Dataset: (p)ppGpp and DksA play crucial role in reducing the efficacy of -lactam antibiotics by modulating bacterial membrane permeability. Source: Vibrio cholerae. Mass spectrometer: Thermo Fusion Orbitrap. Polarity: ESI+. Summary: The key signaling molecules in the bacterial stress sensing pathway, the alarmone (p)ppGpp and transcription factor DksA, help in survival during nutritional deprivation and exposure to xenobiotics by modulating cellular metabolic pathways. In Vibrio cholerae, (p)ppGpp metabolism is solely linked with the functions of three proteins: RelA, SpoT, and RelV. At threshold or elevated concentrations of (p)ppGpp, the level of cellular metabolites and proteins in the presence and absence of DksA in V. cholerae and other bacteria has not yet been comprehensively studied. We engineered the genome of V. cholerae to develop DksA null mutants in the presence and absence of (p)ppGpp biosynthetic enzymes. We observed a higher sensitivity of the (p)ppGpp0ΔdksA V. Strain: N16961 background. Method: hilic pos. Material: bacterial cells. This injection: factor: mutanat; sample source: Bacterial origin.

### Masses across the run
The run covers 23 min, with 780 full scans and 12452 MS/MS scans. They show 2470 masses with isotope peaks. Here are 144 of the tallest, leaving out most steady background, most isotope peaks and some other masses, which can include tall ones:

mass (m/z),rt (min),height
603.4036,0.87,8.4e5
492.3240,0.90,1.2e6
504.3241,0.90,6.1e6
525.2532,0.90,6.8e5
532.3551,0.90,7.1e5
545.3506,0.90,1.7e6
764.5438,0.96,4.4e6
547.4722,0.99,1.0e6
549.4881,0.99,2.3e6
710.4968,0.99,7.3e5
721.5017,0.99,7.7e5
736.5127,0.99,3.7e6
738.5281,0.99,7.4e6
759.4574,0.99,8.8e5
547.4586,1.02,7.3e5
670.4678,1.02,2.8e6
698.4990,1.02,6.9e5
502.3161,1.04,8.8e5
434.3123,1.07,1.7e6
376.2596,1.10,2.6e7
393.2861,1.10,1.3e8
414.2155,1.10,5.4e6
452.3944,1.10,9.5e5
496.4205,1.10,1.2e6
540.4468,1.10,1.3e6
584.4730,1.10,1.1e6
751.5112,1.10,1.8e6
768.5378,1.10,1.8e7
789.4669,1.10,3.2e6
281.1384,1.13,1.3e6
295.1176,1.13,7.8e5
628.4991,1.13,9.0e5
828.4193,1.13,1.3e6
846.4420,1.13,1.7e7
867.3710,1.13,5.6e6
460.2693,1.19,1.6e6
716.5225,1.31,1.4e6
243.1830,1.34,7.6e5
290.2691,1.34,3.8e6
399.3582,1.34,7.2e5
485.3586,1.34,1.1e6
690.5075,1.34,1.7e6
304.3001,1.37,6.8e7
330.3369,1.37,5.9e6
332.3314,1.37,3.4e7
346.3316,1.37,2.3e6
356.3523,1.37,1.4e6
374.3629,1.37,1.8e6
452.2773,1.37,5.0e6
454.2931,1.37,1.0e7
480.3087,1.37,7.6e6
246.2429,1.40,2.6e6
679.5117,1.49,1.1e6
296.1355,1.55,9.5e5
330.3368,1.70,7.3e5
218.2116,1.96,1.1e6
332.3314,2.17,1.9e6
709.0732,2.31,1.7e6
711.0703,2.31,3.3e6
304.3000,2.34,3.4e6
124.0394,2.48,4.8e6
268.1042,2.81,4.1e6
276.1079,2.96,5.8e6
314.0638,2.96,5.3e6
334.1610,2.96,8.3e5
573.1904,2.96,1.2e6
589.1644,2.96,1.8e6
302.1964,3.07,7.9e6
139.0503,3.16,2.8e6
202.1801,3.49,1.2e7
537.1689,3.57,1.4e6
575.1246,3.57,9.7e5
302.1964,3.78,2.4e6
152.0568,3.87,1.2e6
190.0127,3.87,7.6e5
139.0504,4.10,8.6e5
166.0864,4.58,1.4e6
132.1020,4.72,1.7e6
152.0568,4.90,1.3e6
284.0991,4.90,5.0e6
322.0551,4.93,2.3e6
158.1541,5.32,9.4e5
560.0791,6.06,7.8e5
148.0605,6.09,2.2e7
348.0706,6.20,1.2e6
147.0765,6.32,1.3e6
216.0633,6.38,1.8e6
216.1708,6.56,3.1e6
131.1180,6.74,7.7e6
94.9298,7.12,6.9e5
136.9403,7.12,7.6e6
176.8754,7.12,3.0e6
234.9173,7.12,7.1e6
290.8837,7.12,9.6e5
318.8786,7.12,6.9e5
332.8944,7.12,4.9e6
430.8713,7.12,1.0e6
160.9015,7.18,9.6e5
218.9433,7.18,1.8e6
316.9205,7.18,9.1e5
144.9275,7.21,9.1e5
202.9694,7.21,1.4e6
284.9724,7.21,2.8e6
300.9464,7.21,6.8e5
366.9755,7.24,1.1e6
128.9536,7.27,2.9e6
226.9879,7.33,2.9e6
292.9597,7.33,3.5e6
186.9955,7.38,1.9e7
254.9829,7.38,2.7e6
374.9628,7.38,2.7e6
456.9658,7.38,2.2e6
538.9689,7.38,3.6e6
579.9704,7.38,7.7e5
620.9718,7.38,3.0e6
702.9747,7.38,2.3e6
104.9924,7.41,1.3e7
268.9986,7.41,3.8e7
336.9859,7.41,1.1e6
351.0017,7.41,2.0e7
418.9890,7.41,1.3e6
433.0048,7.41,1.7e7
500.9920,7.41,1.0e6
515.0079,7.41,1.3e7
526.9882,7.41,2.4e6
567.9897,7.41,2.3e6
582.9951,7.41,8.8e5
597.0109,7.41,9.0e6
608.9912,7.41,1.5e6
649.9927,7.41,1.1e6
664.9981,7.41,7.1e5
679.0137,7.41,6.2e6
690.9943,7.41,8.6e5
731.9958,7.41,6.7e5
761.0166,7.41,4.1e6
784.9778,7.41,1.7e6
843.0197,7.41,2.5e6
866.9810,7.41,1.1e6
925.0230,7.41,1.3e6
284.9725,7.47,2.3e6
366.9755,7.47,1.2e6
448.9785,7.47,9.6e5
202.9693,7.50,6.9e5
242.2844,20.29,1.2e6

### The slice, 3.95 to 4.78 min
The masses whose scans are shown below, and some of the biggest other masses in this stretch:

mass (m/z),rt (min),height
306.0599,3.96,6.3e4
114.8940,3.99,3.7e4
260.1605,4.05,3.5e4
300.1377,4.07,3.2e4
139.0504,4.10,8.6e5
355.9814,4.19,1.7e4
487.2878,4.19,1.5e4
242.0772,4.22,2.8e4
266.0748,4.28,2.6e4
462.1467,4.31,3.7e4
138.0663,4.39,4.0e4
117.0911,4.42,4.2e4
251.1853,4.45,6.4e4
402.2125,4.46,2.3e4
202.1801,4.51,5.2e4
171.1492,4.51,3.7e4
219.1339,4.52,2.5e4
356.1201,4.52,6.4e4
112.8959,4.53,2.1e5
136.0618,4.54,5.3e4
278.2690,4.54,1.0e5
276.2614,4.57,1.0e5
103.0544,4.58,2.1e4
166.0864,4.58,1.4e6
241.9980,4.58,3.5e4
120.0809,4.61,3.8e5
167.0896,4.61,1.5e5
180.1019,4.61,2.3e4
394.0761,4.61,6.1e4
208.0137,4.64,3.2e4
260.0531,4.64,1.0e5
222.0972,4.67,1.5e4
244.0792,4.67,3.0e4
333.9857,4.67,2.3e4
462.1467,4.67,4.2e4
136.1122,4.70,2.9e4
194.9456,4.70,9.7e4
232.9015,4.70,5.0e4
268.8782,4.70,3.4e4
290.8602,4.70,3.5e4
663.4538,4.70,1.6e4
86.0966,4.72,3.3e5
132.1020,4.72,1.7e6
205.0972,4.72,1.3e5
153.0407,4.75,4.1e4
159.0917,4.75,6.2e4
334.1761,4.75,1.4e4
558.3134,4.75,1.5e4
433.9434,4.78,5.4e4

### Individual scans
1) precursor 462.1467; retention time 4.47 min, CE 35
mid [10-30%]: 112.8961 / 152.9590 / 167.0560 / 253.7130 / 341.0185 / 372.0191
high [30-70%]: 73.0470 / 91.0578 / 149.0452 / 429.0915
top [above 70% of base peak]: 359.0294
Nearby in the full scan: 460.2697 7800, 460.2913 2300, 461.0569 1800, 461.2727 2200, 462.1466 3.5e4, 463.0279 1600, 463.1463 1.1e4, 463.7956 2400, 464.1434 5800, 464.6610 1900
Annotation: Reads as siloxane background ion. (p = 0.95)

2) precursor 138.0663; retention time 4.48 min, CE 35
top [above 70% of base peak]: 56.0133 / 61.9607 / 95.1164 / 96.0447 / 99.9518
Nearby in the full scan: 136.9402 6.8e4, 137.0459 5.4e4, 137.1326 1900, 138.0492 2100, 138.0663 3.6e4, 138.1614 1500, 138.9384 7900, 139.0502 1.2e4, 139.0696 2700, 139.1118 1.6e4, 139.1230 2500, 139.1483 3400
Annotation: Ion C6H8N3O+, likely [M+H]+ of C6H7N3O; structure open. Much of the strong signal is not assigned to this ion.

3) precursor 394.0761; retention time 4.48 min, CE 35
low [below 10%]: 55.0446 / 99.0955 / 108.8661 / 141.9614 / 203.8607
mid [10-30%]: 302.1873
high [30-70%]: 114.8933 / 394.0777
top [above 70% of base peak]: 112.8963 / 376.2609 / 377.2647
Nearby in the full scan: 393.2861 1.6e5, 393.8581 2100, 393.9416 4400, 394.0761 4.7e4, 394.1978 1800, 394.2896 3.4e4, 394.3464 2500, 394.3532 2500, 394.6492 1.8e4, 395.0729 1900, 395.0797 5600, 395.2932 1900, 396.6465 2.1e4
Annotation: Composition C13H17KN5O7+; not identified further. This ion alone may not settle the call. Much of the strong signal is not assigned to this ion. The spectrum may be mixed.

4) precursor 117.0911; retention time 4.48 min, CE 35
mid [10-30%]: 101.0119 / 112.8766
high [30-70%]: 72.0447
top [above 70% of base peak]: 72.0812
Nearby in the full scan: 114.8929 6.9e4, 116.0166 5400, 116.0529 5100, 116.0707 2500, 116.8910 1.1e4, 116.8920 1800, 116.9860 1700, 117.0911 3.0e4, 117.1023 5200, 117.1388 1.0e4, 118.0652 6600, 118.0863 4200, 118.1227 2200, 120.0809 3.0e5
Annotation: Composition C6H13O2+; not identified further. May be an in-source fragment. Much of the strong signal is not assigned to this ion. The spectrum may be mixed.

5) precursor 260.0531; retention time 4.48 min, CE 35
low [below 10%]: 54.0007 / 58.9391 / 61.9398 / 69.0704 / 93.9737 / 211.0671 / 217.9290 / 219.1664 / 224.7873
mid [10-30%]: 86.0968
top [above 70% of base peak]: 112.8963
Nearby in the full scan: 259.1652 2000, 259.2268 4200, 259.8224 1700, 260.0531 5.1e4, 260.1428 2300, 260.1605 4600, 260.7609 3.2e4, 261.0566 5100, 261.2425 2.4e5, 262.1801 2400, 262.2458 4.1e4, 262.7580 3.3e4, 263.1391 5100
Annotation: Reads as inorganic or metal-containing ion. (p = 0.65)

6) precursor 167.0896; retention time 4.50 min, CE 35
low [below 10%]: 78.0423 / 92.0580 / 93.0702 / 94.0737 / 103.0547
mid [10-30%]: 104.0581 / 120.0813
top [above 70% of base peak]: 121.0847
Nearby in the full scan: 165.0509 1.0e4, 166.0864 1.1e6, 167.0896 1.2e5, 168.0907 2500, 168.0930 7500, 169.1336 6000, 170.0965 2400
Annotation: Composition C9H12NO2+; not identified further. What was isolated is the M+1 isotope of that ion.

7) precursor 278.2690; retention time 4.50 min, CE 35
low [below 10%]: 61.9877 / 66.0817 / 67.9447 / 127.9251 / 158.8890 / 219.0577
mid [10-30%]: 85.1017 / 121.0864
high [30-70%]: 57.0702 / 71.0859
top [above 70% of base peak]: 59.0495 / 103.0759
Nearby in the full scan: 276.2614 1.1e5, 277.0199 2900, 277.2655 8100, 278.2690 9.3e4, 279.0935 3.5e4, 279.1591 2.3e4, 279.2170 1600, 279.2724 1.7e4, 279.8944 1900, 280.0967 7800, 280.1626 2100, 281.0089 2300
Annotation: [M+NH4]+ of C15H32O3; a weak lead is 1-[2-(2-methoxyethoxy)ethoxy]decane, CCCCCCCCCCOCCOCCOC or something close to it. (p = 0.52). Class: Organooxygen compounds.
Peak assignments: 57.0702 = C4H9+ | 59.0495 = C3H7O+ | 71.0859 = C5H11+ | 85.1017 = C6H13+ | 103.0759 = C5H11O2+ | 121.0864 = C5H13O3+

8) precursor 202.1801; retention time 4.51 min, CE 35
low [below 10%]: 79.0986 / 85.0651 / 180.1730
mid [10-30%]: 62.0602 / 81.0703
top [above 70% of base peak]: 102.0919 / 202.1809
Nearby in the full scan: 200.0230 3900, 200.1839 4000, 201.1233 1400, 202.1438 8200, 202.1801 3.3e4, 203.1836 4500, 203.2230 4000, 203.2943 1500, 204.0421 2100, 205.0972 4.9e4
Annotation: [M+H]+ of C11H23NO2, probably 4-Hydroxy-1-(2-hydroxyethyl)-2,2,6,6-tetramethylpiperidine, CC1(C)CC(O)CC(C)(C)N1CCO. (p = 0.76). Class: Piperidines.
Structure candidates for C11H23NO2 [M+H]+, most likely first: 4-Hydroxy-1-(2-hydroxyethyl)-2,2,6,6-tetramethylpiperidine, CC1(C)CC(O)CC(C)(C)N1CCO (0.76) | 1-(2-hydroxyethyl)-2,2,5,6-tetramethylpiperidin-4-ol, CC1C(O)CC(C)(C)N(CCO)C1C (0.04) | 1-(2-hydroxyethyl)-2,2,5,5-tetramethylpiperidin-4-ol, CC1(C)CN(CCO)C(C)(C)CC1O (0.04) | something else (0.16)
Peak assignments: 62.0602 = C2H8NO+ | 81.0703 = C6H9+ | 85.0651 = C5H9O+ | 102.0919 = C5H12NO+ | 202.1809 = precursor

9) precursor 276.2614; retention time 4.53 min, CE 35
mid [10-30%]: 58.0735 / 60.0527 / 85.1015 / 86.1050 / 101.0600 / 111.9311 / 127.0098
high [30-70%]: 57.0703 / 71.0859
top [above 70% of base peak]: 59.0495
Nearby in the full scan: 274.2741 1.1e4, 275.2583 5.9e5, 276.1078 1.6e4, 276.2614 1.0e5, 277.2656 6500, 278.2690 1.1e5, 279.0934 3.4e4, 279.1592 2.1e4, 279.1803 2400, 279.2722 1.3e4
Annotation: Ion C16H35O3+, likely [M+H]+ of C16H34O3; structure open. What was isolated is the M+1 isotope of that ion. (p = 0.92)

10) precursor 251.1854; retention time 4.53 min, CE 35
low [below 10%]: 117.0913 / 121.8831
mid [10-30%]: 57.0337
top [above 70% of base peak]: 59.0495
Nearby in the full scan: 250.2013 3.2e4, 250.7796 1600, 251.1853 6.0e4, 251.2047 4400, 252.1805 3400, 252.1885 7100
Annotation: [M+H]+ of C12H26O5; a weak lead is Tetrapropylene glycol, CC(O)COC(C)COC(C)COC(C)CO or something close to it. (p = 0.51). Class: Organooxygen compounds.
Structure candidates for C12H26O5 [M+H]+, most likely first: Tetrapropylene glycol, CC(O)COC(C)COC(C)COC(C)CO (0.38) | CC(O)COCC(C)OC(C)COCC(C)O (0.07) | 1-[2-[2-(2-hydroxypropoxy)propoxy]propoxy]propan-2-ol, CC(O)COCC(C)OCC(C)OCC(C)O (0.06) | 3-[3-[3-(3-hydroxypropoxy)propoxy]propoxy]propan-1-ol, OCCCOCCCOCCCOCCCO (0.04) | something else (0.45)
Peak assignments: 57.0337 = C3H5O+ | 59.0495 = C3H7O+ | 117.0913 = C6H13O2+

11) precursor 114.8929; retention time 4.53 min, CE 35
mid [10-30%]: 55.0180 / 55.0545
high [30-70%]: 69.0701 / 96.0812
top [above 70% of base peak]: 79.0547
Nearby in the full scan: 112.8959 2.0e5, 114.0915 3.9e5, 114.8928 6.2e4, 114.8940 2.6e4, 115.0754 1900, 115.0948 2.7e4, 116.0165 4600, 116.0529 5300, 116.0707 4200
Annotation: Unassigned.

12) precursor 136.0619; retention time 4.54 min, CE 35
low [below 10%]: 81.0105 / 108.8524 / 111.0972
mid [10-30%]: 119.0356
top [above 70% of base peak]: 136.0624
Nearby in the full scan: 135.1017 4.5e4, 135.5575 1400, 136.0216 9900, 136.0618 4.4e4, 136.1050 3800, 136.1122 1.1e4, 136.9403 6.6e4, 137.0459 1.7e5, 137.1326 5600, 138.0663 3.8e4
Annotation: Composition C5H6N5+; not identified further.

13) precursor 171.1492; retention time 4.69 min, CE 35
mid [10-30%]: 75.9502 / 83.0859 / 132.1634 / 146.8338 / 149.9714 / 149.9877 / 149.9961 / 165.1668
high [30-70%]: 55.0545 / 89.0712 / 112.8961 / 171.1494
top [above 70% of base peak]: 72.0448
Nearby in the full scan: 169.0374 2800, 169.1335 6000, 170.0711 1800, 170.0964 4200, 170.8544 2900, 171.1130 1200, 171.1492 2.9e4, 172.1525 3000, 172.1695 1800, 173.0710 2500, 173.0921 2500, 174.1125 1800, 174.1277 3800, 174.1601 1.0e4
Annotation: [M+H]+ of C9H18N2O; best candidate, uncertain: 3-Cyclohexyl-1,1-dimethylurea, CN(C)C(=O)NC1CCCCC1. A better scan would help confirm this. (p = 0.51).
Structure candidates for C9H18N2O [M+H]+, most likely first: 3-Cyclohexyl-1,1-dimethylurea, CN(C)C(=O)NC1CCCCC1 (0.51) | N,N,4,4,6-pentamethyl-5,6-dihydro-1,3-oxazin-2-amine, CC1CC(C)(C)N=C(N(C)C)O1 (0.06) | something else (0.43)
Peak assignments: 55.0545 = C4H7+ | 72.0448 = C3H6NO+ loss of C6H13N | 83.0859 = C6H11+ loss of C3H8N2O | 89.0712 = C3H9N2O+ loss of C6H10 | 171.1494 = precursor

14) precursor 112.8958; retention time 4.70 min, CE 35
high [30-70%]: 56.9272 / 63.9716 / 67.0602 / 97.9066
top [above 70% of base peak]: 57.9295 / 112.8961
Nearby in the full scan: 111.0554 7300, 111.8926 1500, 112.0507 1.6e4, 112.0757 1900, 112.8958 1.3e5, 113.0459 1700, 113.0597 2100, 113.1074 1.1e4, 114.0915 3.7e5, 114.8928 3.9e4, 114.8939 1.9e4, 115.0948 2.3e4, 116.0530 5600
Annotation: Reads as inorganic or metal-containing ion. (p = 0.65)

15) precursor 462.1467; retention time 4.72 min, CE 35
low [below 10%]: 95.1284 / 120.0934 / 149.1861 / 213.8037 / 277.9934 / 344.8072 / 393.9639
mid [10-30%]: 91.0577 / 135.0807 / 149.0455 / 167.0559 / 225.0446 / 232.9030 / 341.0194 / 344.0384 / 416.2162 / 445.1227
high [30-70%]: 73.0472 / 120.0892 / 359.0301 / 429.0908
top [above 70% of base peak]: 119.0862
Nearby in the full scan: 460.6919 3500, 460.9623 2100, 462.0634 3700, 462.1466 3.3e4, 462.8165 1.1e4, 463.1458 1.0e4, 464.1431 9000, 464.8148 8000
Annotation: Reads as siloxane background ion. (p = 0.95)

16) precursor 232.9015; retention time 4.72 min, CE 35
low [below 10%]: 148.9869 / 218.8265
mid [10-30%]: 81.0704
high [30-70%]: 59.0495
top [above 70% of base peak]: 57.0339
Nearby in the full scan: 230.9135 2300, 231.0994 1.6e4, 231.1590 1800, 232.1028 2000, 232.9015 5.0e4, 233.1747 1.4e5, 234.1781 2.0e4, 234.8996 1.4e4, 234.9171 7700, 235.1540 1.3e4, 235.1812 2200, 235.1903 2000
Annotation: No confident match or formula. The spectrum may be mixed.

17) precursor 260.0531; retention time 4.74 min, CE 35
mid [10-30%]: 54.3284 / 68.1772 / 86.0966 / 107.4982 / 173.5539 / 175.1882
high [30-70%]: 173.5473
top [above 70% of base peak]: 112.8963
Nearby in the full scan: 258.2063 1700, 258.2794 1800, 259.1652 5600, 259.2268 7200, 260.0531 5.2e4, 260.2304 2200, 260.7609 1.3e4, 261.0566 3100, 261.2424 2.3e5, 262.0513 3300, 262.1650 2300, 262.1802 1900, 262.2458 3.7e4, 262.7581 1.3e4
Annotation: Tentative composition C6H15NO8P+. Much of the strong signal is not assigned to this ion.

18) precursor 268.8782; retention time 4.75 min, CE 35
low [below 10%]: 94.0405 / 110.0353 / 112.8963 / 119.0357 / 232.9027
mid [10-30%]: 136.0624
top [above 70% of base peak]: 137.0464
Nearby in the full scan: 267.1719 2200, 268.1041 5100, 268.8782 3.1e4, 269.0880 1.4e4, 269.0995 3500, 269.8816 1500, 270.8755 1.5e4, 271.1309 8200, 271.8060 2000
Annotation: Reads as inorganic or metal-containing ion. A better scan would help confirm this. (p = 0.78)

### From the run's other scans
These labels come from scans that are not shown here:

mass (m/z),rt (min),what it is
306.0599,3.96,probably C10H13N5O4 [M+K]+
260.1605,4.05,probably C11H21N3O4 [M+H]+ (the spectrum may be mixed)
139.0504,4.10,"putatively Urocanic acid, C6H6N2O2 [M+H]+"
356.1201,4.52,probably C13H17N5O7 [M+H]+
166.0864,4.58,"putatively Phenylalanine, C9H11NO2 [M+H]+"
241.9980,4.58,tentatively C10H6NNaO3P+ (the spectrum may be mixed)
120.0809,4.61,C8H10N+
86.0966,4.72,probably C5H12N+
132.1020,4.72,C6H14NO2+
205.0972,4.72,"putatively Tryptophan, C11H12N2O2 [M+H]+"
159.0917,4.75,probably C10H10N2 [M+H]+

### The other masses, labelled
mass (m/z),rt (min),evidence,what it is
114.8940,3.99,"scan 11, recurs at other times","unlabelled (perhaps background, or a peak's tail)"
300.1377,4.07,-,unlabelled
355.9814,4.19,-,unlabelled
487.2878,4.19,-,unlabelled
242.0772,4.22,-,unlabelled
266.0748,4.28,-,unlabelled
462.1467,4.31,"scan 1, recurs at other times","probably a siloxane background ion (perhaps background, or a peak's tail)"
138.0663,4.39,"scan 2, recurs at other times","probably C6H7N3O [M+H]+ (the spectrum may be mixed) (perhaps background, or a peak's tail)"
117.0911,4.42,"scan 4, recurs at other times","probably C6H13O2+ (the spectrum may be mixed) (perhaps background, or a peak's tail)"
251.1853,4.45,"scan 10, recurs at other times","tentatively Tetrapropylene glycol or an isomer, C12H26O5 [M+H]+, usually a lab contaminant (perhaps background, or a peak's tail)"
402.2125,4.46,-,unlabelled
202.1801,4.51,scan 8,"likely 4-Hydroxy-1-(2-hydroxyethyl)-2,2,6,6-tetramethylpiperidine, C11H23NO2 [M+H]+, usually a lab contaminant"
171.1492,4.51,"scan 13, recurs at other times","tentatively 3-Cyclohexyl-1,1-dimethylurea, C9H18N2O [M+H]+ (perhaps background, or a peak's tail)"
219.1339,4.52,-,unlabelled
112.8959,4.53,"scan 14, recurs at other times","probably an inorganic or metal-containing ion (perhaps background, or a peak's tail)"
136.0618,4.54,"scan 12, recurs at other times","probably C5H6N5+ (perhaps background, or a peak's tail)"
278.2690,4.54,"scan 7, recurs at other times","tentatively 1-[2-(2-methoxyethoxy)ethoxy]decane or an isomer, C15H32O3 [M+NH4]+, usually a lab contaminant (perhaps background, or a peak's tail)"
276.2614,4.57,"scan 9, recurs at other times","perhaps an isotope peak of C16H35O3+ (perhaps background, or a peak's tail)"
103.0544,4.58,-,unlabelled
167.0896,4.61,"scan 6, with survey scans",probably an isotope peak of 166.0864
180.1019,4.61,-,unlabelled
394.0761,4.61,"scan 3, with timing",probably [M+K]+ of the molecule that gives 356.1201 (C13H17N5O7)
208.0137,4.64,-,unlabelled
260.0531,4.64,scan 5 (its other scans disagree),probably an inorganic or metal-containing ion
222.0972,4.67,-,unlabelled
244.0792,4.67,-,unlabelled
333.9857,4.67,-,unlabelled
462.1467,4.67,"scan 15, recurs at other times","probably a siloxane background ion (perhaps background, or a peak's tail)"
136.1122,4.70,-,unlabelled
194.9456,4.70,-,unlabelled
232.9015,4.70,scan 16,unlabelled
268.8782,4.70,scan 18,probably an inorganic or metal-containing ion
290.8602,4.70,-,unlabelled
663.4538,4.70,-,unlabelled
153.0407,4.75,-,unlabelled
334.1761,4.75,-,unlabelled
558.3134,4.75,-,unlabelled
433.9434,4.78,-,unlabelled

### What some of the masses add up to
- At 4.52 min, 2 masses probably come from one molecule, C13H17N5O7: 356.1201 [M+H]+ and 394.0761 [M+K]+.